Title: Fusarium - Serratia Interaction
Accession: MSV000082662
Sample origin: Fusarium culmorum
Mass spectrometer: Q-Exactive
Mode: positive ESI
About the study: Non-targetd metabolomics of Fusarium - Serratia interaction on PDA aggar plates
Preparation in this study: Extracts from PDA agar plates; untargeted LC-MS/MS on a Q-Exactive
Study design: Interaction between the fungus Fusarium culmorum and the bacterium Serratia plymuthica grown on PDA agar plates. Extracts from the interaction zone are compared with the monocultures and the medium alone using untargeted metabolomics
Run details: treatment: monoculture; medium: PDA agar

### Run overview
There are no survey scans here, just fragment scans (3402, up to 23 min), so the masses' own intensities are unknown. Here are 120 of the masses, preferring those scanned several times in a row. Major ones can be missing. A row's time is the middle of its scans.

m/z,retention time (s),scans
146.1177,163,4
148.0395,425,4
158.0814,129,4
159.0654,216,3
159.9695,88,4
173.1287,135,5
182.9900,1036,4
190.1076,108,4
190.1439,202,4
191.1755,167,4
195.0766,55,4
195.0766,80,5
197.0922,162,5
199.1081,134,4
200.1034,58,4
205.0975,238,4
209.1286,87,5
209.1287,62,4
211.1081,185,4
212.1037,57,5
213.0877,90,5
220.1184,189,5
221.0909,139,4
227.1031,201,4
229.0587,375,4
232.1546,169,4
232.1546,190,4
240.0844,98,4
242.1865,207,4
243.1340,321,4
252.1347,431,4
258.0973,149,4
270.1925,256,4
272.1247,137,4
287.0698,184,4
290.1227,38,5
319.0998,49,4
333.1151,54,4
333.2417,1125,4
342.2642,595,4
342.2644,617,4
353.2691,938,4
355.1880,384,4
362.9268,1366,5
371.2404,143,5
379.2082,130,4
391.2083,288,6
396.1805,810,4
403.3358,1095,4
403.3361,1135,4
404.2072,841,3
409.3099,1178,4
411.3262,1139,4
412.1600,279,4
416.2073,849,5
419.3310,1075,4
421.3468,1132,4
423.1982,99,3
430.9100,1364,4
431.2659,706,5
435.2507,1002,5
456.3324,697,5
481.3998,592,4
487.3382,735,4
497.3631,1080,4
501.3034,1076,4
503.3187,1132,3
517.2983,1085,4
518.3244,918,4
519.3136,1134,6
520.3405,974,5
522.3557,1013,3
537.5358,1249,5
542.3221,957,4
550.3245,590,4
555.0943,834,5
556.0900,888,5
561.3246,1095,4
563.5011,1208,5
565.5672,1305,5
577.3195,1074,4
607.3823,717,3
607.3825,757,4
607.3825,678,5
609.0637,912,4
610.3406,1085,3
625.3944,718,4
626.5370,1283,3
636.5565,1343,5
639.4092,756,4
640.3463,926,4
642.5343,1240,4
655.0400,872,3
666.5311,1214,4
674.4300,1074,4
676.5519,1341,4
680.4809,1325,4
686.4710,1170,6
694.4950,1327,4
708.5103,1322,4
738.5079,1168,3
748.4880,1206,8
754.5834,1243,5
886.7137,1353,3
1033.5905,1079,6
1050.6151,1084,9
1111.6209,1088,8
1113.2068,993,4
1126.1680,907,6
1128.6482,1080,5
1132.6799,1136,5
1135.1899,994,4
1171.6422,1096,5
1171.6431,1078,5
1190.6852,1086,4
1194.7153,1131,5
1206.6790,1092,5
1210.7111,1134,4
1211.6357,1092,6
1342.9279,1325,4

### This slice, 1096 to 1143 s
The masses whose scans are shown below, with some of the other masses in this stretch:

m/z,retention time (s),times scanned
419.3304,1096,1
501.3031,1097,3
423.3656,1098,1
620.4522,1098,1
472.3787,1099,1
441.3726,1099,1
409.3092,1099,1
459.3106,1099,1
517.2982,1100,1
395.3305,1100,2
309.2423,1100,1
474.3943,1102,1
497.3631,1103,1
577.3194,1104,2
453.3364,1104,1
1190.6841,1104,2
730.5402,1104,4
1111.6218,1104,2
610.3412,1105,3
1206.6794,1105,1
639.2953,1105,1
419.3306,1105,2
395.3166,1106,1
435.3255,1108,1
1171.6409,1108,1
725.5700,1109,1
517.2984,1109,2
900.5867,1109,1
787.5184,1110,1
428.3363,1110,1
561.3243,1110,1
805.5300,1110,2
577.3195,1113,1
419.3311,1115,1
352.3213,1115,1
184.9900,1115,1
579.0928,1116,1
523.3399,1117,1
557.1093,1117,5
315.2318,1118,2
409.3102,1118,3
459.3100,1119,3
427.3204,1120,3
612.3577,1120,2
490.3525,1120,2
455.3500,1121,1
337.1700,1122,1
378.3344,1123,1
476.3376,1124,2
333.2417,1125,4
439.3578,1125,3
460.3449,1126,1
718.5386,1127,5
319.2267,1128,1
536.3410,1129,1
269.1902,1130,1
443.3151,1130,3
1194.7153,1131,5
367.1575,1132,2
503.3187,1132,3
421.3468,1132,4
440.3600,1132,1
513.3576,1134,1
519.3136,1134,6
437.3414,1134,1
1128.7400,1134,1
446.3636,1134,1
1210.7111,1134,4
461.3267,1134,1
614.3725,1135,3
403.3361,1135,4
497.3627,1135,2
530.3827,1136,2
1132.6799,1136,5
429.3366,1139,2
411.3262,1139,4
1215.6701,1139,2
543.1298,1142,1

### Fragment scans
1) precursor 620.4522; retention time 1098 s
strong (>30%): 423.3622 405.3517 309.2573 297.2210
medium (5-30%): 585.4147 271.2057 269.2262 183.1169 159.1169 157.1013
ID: C36H62NO7+; most likely C36H58O7 as [M+NH4]+. No structure assigned. Estimated probability 0.97.
Peak formulas, by exact mass: 157.1013 C12H13+ | 159.1169 C12H15+ | 183.1169 C14H15+ | 269.2262 C20H29+ | 271.2057 C19H27O+ | 297.2210 C21H29O+ | 309.2573 C23H33+ | 423.3622 C30H47O+ | 585.4147 C36H57O6+ (loss of H2O + NH3)

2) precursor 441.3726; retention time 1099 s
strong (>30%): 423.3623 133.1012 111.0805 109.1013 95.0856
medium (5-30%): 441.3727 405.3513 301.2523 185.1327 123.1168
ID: The ion is C30H49O2+. Estimated probability 1.00. Class: Steroids and steroid derivatives.
Peak formulas, by exact mass: 95.0856 C7H11+ | 109.1013 C8H13+ | 111.0805 C7H11O+ | 123.1168 C9H15+ | 133.1012 C10H13+ | 185.1327 C14H17+ | 301.2523 C21H33O+ | 405.3513 C30H45+ (loss of 2 H2O) | 423.3623 C30H47O+ (loss of H2O) | 441.3727 C30H49O2+ precursor

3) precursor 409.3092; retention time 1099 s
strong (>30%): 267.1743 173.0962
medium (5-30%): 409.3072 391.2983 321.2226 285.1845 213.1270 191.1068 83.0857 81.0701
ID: The ion is C28H41O2+. Estimated probability 0.99.
Peak formulas, by exact mass: 81.0701 C6H9+ | 83.0857 C6H11+ | 173.0962 C12H13O+ | 191.1068 C12H15O2+ | 213.1270 C15H17O+ | 267.1743 C19H23O+ | 285.1845 C19H25O2+ | 321.2226 C23H29O+ (loss of C5H12O) | 391.2983 C28H39O+ (loss of H2O) | 409.3072 C28H41O2+ precursor

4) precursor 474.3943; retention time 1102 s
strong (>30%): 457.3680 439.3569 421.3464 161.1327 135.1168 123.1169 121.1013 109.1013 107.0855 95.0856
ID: C30H52NO3+; most likely C30H48O3 as [M+NH4]+. No structure assigned. Estimated probability 0.95.
Peak formulas, by exact mass: 95.0856 C7H11+ | 107.0855 C8H11+ | 109.1013 C8H13+ | 121.1013 C9H13+ | 123.1169 C9H15+ | 135.1168 C10H15+ | 161.1327 C12H17+ | 421.3464 C30H45O+ (loss of 2 H2O + NH3) | 439.3569 C30H47O2+ (loss of H2O + NH3) | 457.3680 C30H49O3+ (loss of NH3)

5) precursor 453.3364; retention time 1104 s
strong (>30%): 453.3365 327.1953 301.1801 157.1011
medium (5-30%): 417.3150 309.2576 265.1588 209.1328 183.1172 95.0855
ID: The ion is C30H45O3+. Estimated probability 1.00. Class: Steroids and steroid derivatives.
Peak formulas, by exact mass: 95.0855 C7H11+ | 157.1011 C12H13+ | 183.1172 C14H15+ | 209.1328 C16H17+ | 265.1588 C19H21O+ | 301.1801 C19H25O3+ | 309.2576 C23H33+ | 327.1953 C21H27O3+ | 417.3150 C30H41O+ (loss of 2 H2O) | 453.3365 C30H45O3+ precursor

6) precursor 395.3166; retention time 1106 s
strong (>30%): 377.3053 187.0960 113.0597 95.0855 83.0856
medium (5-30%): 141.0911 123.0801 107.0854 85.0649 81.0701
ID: The ion is C24H43O4+. Estimated probability 0.98.
Peak formulas, by exact mass: 81.0701 C6H9+ | 83.0856 C6H11+ | 85.0649 C5H9O+ | 95.0855 C7H11+ | 107.0854 C8H11+ | 113.0597 C6H9O2+ | 123.0801 C8H11O+ | 141.0911 C8H13O2+ | 187.0960 C9H15O4+ | 377.3053 C24H41O3+ (loss of H2O)

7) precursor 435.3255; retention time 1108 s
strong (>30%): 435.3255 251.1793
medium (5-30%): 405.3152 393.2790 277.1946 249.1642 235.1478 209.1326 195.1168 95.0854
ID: The ion is C30H43O2+. Estimated probability 0.98.
Peak formulas, by exact mass: 95.0854 C7H11+ | 195.1168 C15H15+ | 209.1326 C16H17+ | 235.1478 C18H19+ | 249.1642 C19H21+ | 251.1793 C19H23+ | 277.1946 C21H25+ | 393.2790 C27H37O2+ (loss of C3H6) | 405.3152 C29H41O+ (loss of CH2O) | 435.3255 C30H43O2+ precursor

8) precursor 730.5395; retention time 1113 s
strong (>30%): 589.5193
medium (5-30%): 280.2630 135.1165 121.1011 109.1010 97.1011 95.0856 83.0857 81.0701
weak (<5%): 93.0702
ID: Level 3: PE 35:2 | C40H76NO8P | [M+H]+. Sum composition; the individual chains are not resolved.
Peak formulas, by exact mass: 81.0701 C6H9+ | 83.0857 C6H11+ | 93.0702 C7H9+ | 95.0856 C7H11+ | 97.1011 C7H13+ | 109.1010 C8H13+ | 121.1011 C9H13+ | 135.1165 C10H15+ | 280.2630 C18H34NO+ | 589.5193 C38H69O4+

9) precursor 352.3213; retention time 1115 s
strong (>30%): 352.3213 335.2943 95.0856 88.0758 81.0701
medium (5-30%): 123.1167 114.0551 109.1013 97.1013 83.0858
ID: The ion is C22H42NO2+. Estimated probability 1.00.
Peak formulas, by exact mass: 81.0701 C6H9+ | 83.0858 C6H11+ | 95.0856 C7H11+ | 97.1013 C7H13+ | 109.1013 C8H13+ | 123.1167 C9H15+ | 335.2943 C22H39O2+ (loss of NH3) | 352.3213 C22H42NO2+ precursor

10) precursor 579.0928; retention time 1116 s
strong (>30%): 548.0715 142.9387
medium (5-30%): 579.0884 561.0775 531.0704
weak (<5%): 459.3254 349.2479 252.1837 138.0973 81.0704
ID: Tentative composition C30H20NaO11+. Estimated probability 0.61.
Peak formulas, by exact mass: 531.0704 C29H16NaO9+ (loss of CH4O2) | 548.0715 C29H17NaO10+• | 561.0775 C30H18NaO10+ (loss of H2O) | 579.0884 C30H20NaO11+ precursor

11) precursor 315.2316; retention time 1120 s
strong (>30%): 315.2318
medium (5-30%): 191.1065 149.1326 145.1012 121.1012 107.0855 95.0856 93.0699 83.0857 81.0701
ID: The ion is C21H31O2+. Estimated probability 0.99.
Peak formulas, by exact mass: 81.0701 C6H9+ | 83.0857 C6H11+ | 93.0699 C7H9+ | 95.0856 C7H11+ | 107.0855 C8H11+ | 121.1012 C9H13+ | 145.1012 C11H13+ | 149.1326 C11H17+ | 191.1065 C12H15O2+ | 315.2318 C21H31O2+ precursor

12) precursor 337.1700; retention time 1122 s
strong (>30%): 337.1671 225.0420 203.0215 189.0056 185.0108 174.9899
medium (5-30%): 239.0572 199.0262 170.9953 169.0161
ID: Likely nickel adduct ion: NiC15H35O2S+. Estimated probability 0.66.

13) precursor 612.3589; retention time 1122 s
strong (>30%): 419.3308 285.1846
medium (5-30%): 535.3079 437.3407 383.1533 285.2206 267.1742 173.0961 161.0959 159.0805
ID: No annotation.

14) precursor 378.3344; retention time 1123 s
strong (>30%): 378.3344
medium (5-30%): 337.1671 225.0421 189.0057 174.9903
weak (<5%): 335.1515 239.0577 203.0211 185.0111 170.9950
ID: The ion is C22H45NNaO2+. Another ion of the same compound would help confirm this.

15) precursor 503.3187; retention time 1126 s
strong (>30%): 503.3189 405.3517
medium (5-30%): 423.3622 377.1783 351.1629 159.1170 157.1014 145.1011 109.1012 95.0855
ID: Formula candidates: C30H47O4S+, score 0.30. Precursor loses SO3 to 423.3622. By mass alone: 159.1170 C12H15+, 157.1014 C12H13+, 145.1011 C11H13+, 109.1012 C8H13+, 95.0855 C7H11+.

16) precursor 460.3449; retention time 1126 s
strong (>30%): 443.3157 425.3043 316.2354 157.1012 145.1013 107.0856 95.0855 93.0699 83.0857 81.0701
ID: By mass alone: 157.1012 C12H13+, 145.1013 C11H13+, 107.0856 C8H11+, 95.0855 C7H11+, 93.0699 C7H9+, 83.0857 C6H11+, 81.0701 C6H9+.

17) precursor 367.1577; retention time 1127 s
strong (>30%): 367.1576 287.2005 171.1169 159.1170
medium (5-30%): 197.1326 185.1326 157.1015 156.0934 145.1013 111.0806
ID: Formula candidates: C19H27O5S+, score 0.64. If C19H27O5S+: assigned product ions: 287.2005 C19H27O2+, 197.1326 C15H17+, 185.1326 C14H17+, 171.1169 C13H15+, 159.1170 C12H15+, 157.1015 C12H13+, 145.1013 C11H13+, 111.0806 C7H11O+. Precursor loses SO3 to 287.2005.

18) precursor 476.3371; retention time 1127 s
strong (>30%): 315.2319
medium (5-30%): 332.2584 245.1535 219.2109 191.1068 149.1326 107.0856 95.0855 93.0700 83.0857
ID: [M+NH4]+ of C28H42O5; a weak lead is Chaxine B, CC(C)C(C)C=CC(C)C1CCC2C(=CC(=O)OC3(C)CCC(O)CC3=O)C(=O)CCC21C or something close to it. Estimated probability 0.51. Class: Prenol lipids.
Possible structures for C28H42O5 [M+NH4]+ (probability): Chaxine B, CC(C)C(C)C=CC(C)C1CCC2C(=CC(=O)OC3(C)CCC(O)CC3=O)C(=O)CCC21C, p=41% | CC(C)C(C)C=CC(C)C1CCC2C(=CC(=O)OC3CCC(C)(O)C(=O)C3)C(=O)CCC21C, p=6% | not listed, p=53%
Peak formulas, by exact mass: 83.0857 C6H11+ | 93.0700 C7H9+ | 95.0855 C7H11+ | 107.0856 C8H11+ | 149.1326 C11H17+ | 191.1068 C12H15O2+ | 219.2109 C16H27+ | 245.1535 C16H21O2+ | 315.2319 C21H31O2+ | 332.2584 C21H34NO2+

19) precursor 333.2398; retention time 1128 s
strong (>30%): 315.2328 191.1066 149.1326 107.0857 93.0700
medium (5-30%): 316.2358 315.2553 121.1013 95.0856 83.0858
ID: By mass alone: 149.1326 C11H17+, 121.1013 C9H13+, 107.0857 C8H11+, 95.0856 C7H11+, 93.0700 C7H9+, 83.0858 C6H11+.

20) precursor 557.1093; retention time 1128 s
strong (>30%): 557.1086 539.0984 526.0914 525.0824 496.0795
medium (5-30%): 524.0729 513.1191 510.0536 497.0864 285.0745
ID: The ion is C30H21O11+. Estimated probability 0.91.
Peak formulas, by exact mass: 285.0745 C16H13O5+ | 496.0795 C28H16O9+• | 497.0864 C28H17O9+ (loss of C2H4O2) | 513.1191 C29H21O9+ (loss of CO2) | 524.0729 C29H16O10+• | 525.0824 C29H17O10+ (loss of CH4O) | 526.0914 C29H18O10+• | 539.0984 C30H19O10+ (loss of H2O) | 557.1086 C30H21O11+ precursor

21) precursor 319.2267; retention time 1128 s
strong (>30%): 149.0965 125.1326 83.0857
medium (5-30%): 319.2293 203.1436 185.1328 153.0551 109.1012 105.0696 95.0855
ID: The ion is C20H31O3+. Estimated probability 0.99.
Possible structures for C20H30O3 [M+H]+ (probability): CC1C(=O)OC2OCC3CCC(C4(C)CCCC(C)(C)C4)=C1C32, p=15% | CC1=C2C(=O)OC3OCC(CCC1C1(C)CCCC(C)(C)C1)C23, p=12% | not listed, p=73%
Peak formulas, by exact mass: 83.0857 C6H11+ | 95.0855 C7H11+ | 105.0696 C8H9+ | 109.1012 C8H13+ | 125.1326 C9H17+ | 149.0965 C10H13O+ | 153.0551 C8H9O3+ | 185.1328 C14H17+ | 203.1436 C14H19O+ | 319.2293 C20H31O3+ precursor

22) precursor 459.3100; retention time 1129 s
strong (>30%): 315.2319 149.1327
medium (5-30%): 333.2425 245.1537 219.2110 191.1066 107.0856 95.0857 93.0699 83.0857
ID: Appears at about the same time as scan 18, and together they fit one molecule, C28H42O5, as [M+NH4]+ there and [M+H]+ here. [M+H]+ of C28H42O5; a weak lead is Chaxine B, CC(C)C(C)C=CC(C)C1CCC2C(=CC(=O)OC3(C)CCC(O)CC3=O)C(=O)CCC21C or something close to it. Estimated probability 0.50. Class: Prenol lipids.
Possible structures for C28H42O5 [M+H]+ (probability): Chaxine B, CC(C)C(C)C=CC(C)C1CCC2C(=CC(=O)OC3(C)CCC(O)CC3=O)C(=O)CCC21C, p=41% | CC(C)C(C)C=CC(C)C1CCC2C(=CC(=O)OC3CCC(C)(O)C(=O)C3)C(=O)CCC21C, p=16% | not listed, p=43%
Peak formulas, by exact mass: 83.0857 C6H11+ | 93.0699 C7H9+ | 95.0857 C7H11+ | 107.0856 C8H11+ | 149.1327 C11H17+ | 191.1066 C12H15O2+ | 219.2110 C16H27+ | 245.1537 C16H21O2+ | 315.2319 C21H31O2+ | 333.2425 C21H33O3+

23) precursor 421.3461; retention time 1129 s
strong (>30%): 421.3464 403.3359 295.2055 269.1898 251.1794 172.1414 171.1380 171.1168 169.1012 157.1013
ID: Tentative composition C30H45O+. Estimated probability 0.65.
Peak formulas, by exact mass: 157.1013 C12H13+ | 169.1012 C13H13+ | 171.1168 C13H15+ | 251.1794 C19H23+ | 269.1898 C19H25O+ | 295.2055 C21H27O+ | 403.3359 C30H43+ (loss of H2O) | 421.3464 C30H45O+ precursor

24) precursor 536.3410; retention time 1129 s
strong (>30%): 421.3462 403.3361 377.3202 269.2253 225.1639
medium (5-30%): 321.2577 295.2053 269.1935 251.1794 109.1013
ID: By mass alone: 109.1013 C8H13+.

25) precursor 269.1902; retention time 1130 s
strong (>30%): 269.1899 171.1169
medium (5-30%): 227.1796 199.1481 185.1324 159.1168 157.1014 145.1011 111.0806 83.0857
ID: The ion is C19H25O+. Estimated probability 1.00.
Peak formulas, by exact mass: 83.0857 C6H11+ | 111.0806 C7H11O+ | 145.1011 C11H13+ | 157.1014 C12H13+ | 159.1168 C12H15+ | 171.1169 C13H15+ (loss of C6H10O) | 185.1324 C14H17+ (loss of C5H8O) | 199.1481 C15H19+ (loss of C4H6O) | 227.1796 C17H23+ (loss of C2H2O) | 269.1899 C19H25O+ precursor

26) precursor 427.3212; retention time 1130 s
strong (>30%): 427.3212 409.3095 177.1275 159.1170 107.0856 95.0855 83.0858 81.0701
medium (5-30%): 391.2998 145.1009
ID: The ion is C28H43O3+. Estimated probability 1.00.
Peak formulas, by exact mass: 81.0701 C6H9+ | 83.0858 C6H11+ | 95.0855 C7H11+ | 107.0856 C8H11+ | 145.1009 C11H13+ | 159.1170 C12H15+ | 177.1275 C12H17O+ | 391.2998 C28H39O+ (loss of 2 H2O) | 409.3095 C28H41O2+ (loss of H2O) | 427.3212 C28H43O3+ precursor

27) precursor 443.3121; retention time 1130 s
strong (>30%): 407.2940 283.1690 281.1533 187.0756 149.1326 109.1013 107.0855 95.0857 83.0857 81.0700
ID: Formula candidates: C26H44NaO4+, score 0.26. By mass alone: 149.1326 C11H17+, 109.1013 C8H13+, 107.0855 C8H11+, 95.0857 C7H11+, 83.0857 C6H11+, 81.0700 C6H9+.

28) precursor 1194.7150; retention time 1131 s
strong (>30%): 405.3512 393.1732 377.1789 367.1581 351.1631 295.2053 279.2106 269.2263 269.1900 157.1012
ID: By mass alone: 157.1012 C12H13+.

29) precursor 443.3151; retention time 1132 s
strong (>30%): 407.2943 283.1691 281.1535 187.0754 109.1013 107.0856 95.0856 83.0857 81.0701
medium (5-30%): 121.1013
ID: The ion is C28H43O4+. Estimated probability 1.00.
Peak formulas, by exact mass: 81.0701 C6H9+ | 83.0857 C6H11+ | 95.0856 C7H11+ | 107.0856 C8H11+ | 109.1013 C8H13+ | 121.1013 C9H13+ | 187.0754 C12H11O2+ | 283.1691 C19H23O2+ | 407.2943 C28H39O2+ (loss of 2 H2O)

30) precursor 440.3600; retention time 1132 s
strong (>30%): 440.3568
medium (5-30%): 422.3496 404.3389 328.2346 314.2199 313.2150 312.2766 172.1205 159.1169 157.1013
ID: Precursor loses H2O to 422.3496, 2 H2O to 404.3389. By mass alone: 159.1169 C12H15+, 157.1013 C12H13+.

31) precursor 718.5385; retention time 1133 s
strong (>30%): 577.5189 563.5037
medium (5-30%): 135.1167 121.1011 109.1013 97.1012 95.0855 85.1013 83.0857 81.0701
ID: [M+H]+ of PE 34:1, C39H76NO8P (rule-based lipid annotation).
Peak formulas, by exact mass: 81.0701 C6H9+ | 83.0857 C6H11+ | 85.1013 C6H13+ | 95.0855 C7H11+ | 97.1012 C7H13+ | 109.1013 C8H13+ | 121.1011 C9H13+ | 135.1167 C10H15+ | 563.5037 C36H67O4+ | 577.5189 C37H69O4+

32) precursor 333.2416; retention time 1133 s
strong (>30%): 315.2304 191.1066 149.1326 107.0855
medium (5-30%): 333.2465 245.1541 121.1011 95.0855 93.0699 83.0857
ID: The ion is C21H33O3+. Estimated probability 1.00.
Possible structures for C21H32O3 [M+H]+ (probability): Demethylincisterol A3, CC(C)C(C)C=CC(C)C1CCC2C3=CC(=O)OC3(O)CCC21C, p=32% | Fusariumin C, CCC(C)C(C)C=CC(C)C1CCC2=C(C(=O)O)C(=O)CCC21C, p=5% | not listed, p=63%
Peak formulas, by exact mass: 83.0857 C6H11+ | 93.0699 C7H9+ | 95.0855 C7H11+ | 107.0855 C8H11+ | 121.1011 C9H13+ | 149.1326 C11H17+ | 191.1066 C12H15O2+ | 245.1541 C16H21O2+ (loss of C5H12O) | 315.2304 C21H31O2+ (loss of H2O) | 333.2465 C21H33O3+ precursor

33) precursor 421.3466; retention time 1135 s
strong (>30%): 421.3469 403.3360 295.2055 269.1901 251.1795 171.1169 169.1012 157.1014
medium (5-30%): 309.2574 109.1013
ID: The ion is C30H45O+. Estimated probability 0.99.
Peak formulas, by exact mass: 109.1013 C8H13+ | 157.1014 C12H13+ | 169.1012 C13H13+ | 171.1169 C13H15+ | 251.1795 C19H23+ | 269.1901 C19H25O+ | 295.2055 C21H27O+ | 309.2574 C23H33+ | 403.3360 C30H43+ (loss of H2O) | 421.3469 C30H45O+ precursor

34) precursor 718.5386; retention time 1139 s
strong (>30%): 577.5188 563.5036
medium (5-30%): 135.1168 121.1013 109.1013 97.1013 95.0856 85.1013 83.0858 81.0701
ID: Lipid: PE 34:1 (C39H76NO8P, [M+H]+). Only the total of carbons and double bonds is known.
Peak formulas, by exact mass: 81.0701 C6H9+ | 83.0858 C6H11+ | 85.1013 C6H13+ | 95.0856 C7H11+ | 97.1013 C7H13+ | 109.1013 C8H13+ | 121.1013 C9H13+ | 135.1168 C10H15+ | 563.5036 C36H67O4+ | 577.5188 C37H69O4+

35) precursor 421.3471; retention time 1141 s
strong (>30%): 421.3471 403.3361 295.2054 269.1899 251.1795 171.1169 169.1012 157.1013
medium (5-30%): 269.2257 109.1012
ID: The ion is C30H45O+. Estimated probability 0.99.
Peak formulas, by exact mass: 109.1012 C8H13+ | 157.1013 C12H13+ | 169.1012 C13H13+ | 171.1169 C13H15+ | 251.1795 C19H23+ | 269.1899 C19H25O+ | 269.2257 C20H29+ | 295.2054 C21H27O+ | 403.3361 C30H43+ (loss of H2O) | 421.3471 C30H45O+ precursor

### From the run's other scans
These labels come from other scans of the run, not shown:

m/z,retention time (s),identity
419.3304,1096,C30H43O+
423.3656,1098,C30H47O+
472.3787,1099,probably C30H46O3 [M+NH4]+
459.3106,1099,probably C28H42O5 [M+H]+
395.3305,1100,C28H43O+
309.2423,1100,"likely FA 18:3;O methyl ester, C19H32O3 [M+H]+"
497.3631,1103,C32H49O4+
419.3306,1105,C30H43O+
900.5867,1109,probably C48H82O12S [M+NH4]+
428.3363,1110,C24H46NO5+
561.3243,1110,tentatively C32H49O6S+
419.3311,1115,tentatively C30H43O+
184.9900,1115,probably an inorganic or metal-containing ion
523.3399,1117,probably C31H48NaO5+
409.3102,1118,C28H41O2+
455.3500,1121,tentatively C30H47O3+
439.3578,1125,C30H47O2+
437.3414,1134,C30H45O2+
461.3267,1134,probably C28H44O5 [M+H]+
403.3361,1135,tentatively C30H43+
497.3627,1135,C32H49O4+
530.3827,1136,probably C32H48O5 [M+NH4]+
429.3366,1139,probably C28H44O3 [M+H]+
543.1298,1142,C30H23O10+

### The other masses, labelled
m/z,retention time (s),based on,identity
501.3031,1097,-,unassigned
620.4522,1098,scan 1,probably C36H58O7 [M+NH4]+
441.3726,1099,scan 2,C30H49O2+
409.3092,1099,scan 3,C28H41O2+
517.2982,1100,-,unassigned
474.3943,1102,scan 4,probably C30H48O3 [M+NH4]+
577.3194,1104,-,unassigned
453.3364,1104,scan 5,C30H45O3+
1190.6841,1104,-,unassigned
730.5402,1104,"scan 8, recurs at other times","PE 35:2, C40H76NO8P [M+H]+ (perhaps background, or a peak's tail)"
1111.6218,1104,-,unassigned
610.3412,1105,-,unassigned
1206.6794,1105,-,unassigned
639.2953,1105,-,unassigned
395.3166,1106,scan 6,C24H43O4+
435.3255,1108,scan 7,C30H43O2+
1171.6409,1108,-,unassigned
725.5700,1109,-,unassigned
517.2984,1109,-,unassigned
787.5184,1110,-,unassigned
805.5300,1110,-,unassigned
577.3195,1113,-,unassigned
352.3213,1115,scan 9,C22H42NO2+
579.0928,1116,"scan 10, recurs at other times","tentatively C30H20NaO11+ (perhaps background, or a peak's tail)"
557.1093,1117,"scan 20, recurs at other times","C30H21O11+ (perhaps background, or a peak's tail)"
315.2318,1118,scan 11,C21H31O2+
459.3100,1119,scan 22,"tentatively Chaxine B or an isomer, C28H42O5 [M+H]+"
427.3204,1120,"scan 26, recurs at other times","C28H43O3+ (perhaps background, or a peak's tail)"
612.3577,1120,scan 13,unassigned
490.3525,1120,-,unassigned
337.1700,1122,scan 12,probably a nickel adduct ion
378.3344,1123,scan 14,probably C22H45NNaO2+
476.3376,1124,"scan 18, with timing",probably [M+NH4]+ of the molecule that gives 459.3100 (tentatively Chaxine B or an isomer)
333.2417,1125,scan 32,C21H33O3+
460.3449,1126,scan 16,unassigned
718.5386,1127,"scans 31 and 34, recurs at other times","PE 34:1, C39H76NO8P [M+H]+ (perhaps background, or a peak's tail)"
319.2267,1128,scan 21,C20H31O3+
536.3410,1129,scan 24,unassigned
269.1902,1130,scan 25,C19H25O+
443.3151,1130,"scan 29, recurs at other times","C28H43O4+ (perhaps background, or a peak's tail)"
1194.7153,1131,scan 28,unassigned
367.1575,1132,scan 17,unassigned
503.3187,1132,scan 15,unassigned
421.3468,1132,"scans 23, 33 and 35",tentatively C30H45O+
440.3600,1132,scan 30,unassigned
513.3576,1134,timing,probably [M+H]+ of the molecule that gives 530.3827 (C32H48O5)
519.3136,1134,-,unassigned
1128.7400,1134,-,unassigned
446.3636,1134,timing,probably [M+NH4]+ of the molecule that gives 429.3366 (C28H44O3)
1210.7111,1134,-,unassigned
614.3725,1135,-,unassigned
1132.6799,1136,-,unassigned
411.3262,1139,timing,probably [M+H-H2O]+ of the molecule that gives 429.3366 (C28H44O3)
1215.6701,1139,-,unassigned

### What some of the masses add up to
- At 1119 s, 2 masses probably come from one molecule, tentatively Chaxine B or an isomer (C28H42O5): 459.3100 [M+H]+ and 476.3376 [M+NH4]+.
- At 1136 s, 2 masses probably come from one molecule, C32H48O5: 530.3827 [M+NH4]+ and 513.3576 [M+H]+.
- At 1139 s, 3 masses probably come from one molecule, C28H44O3: 429.3366 [M+H]+, 446.3636 [M+NH4]+ and 411.3262 [M+H-H2O]+.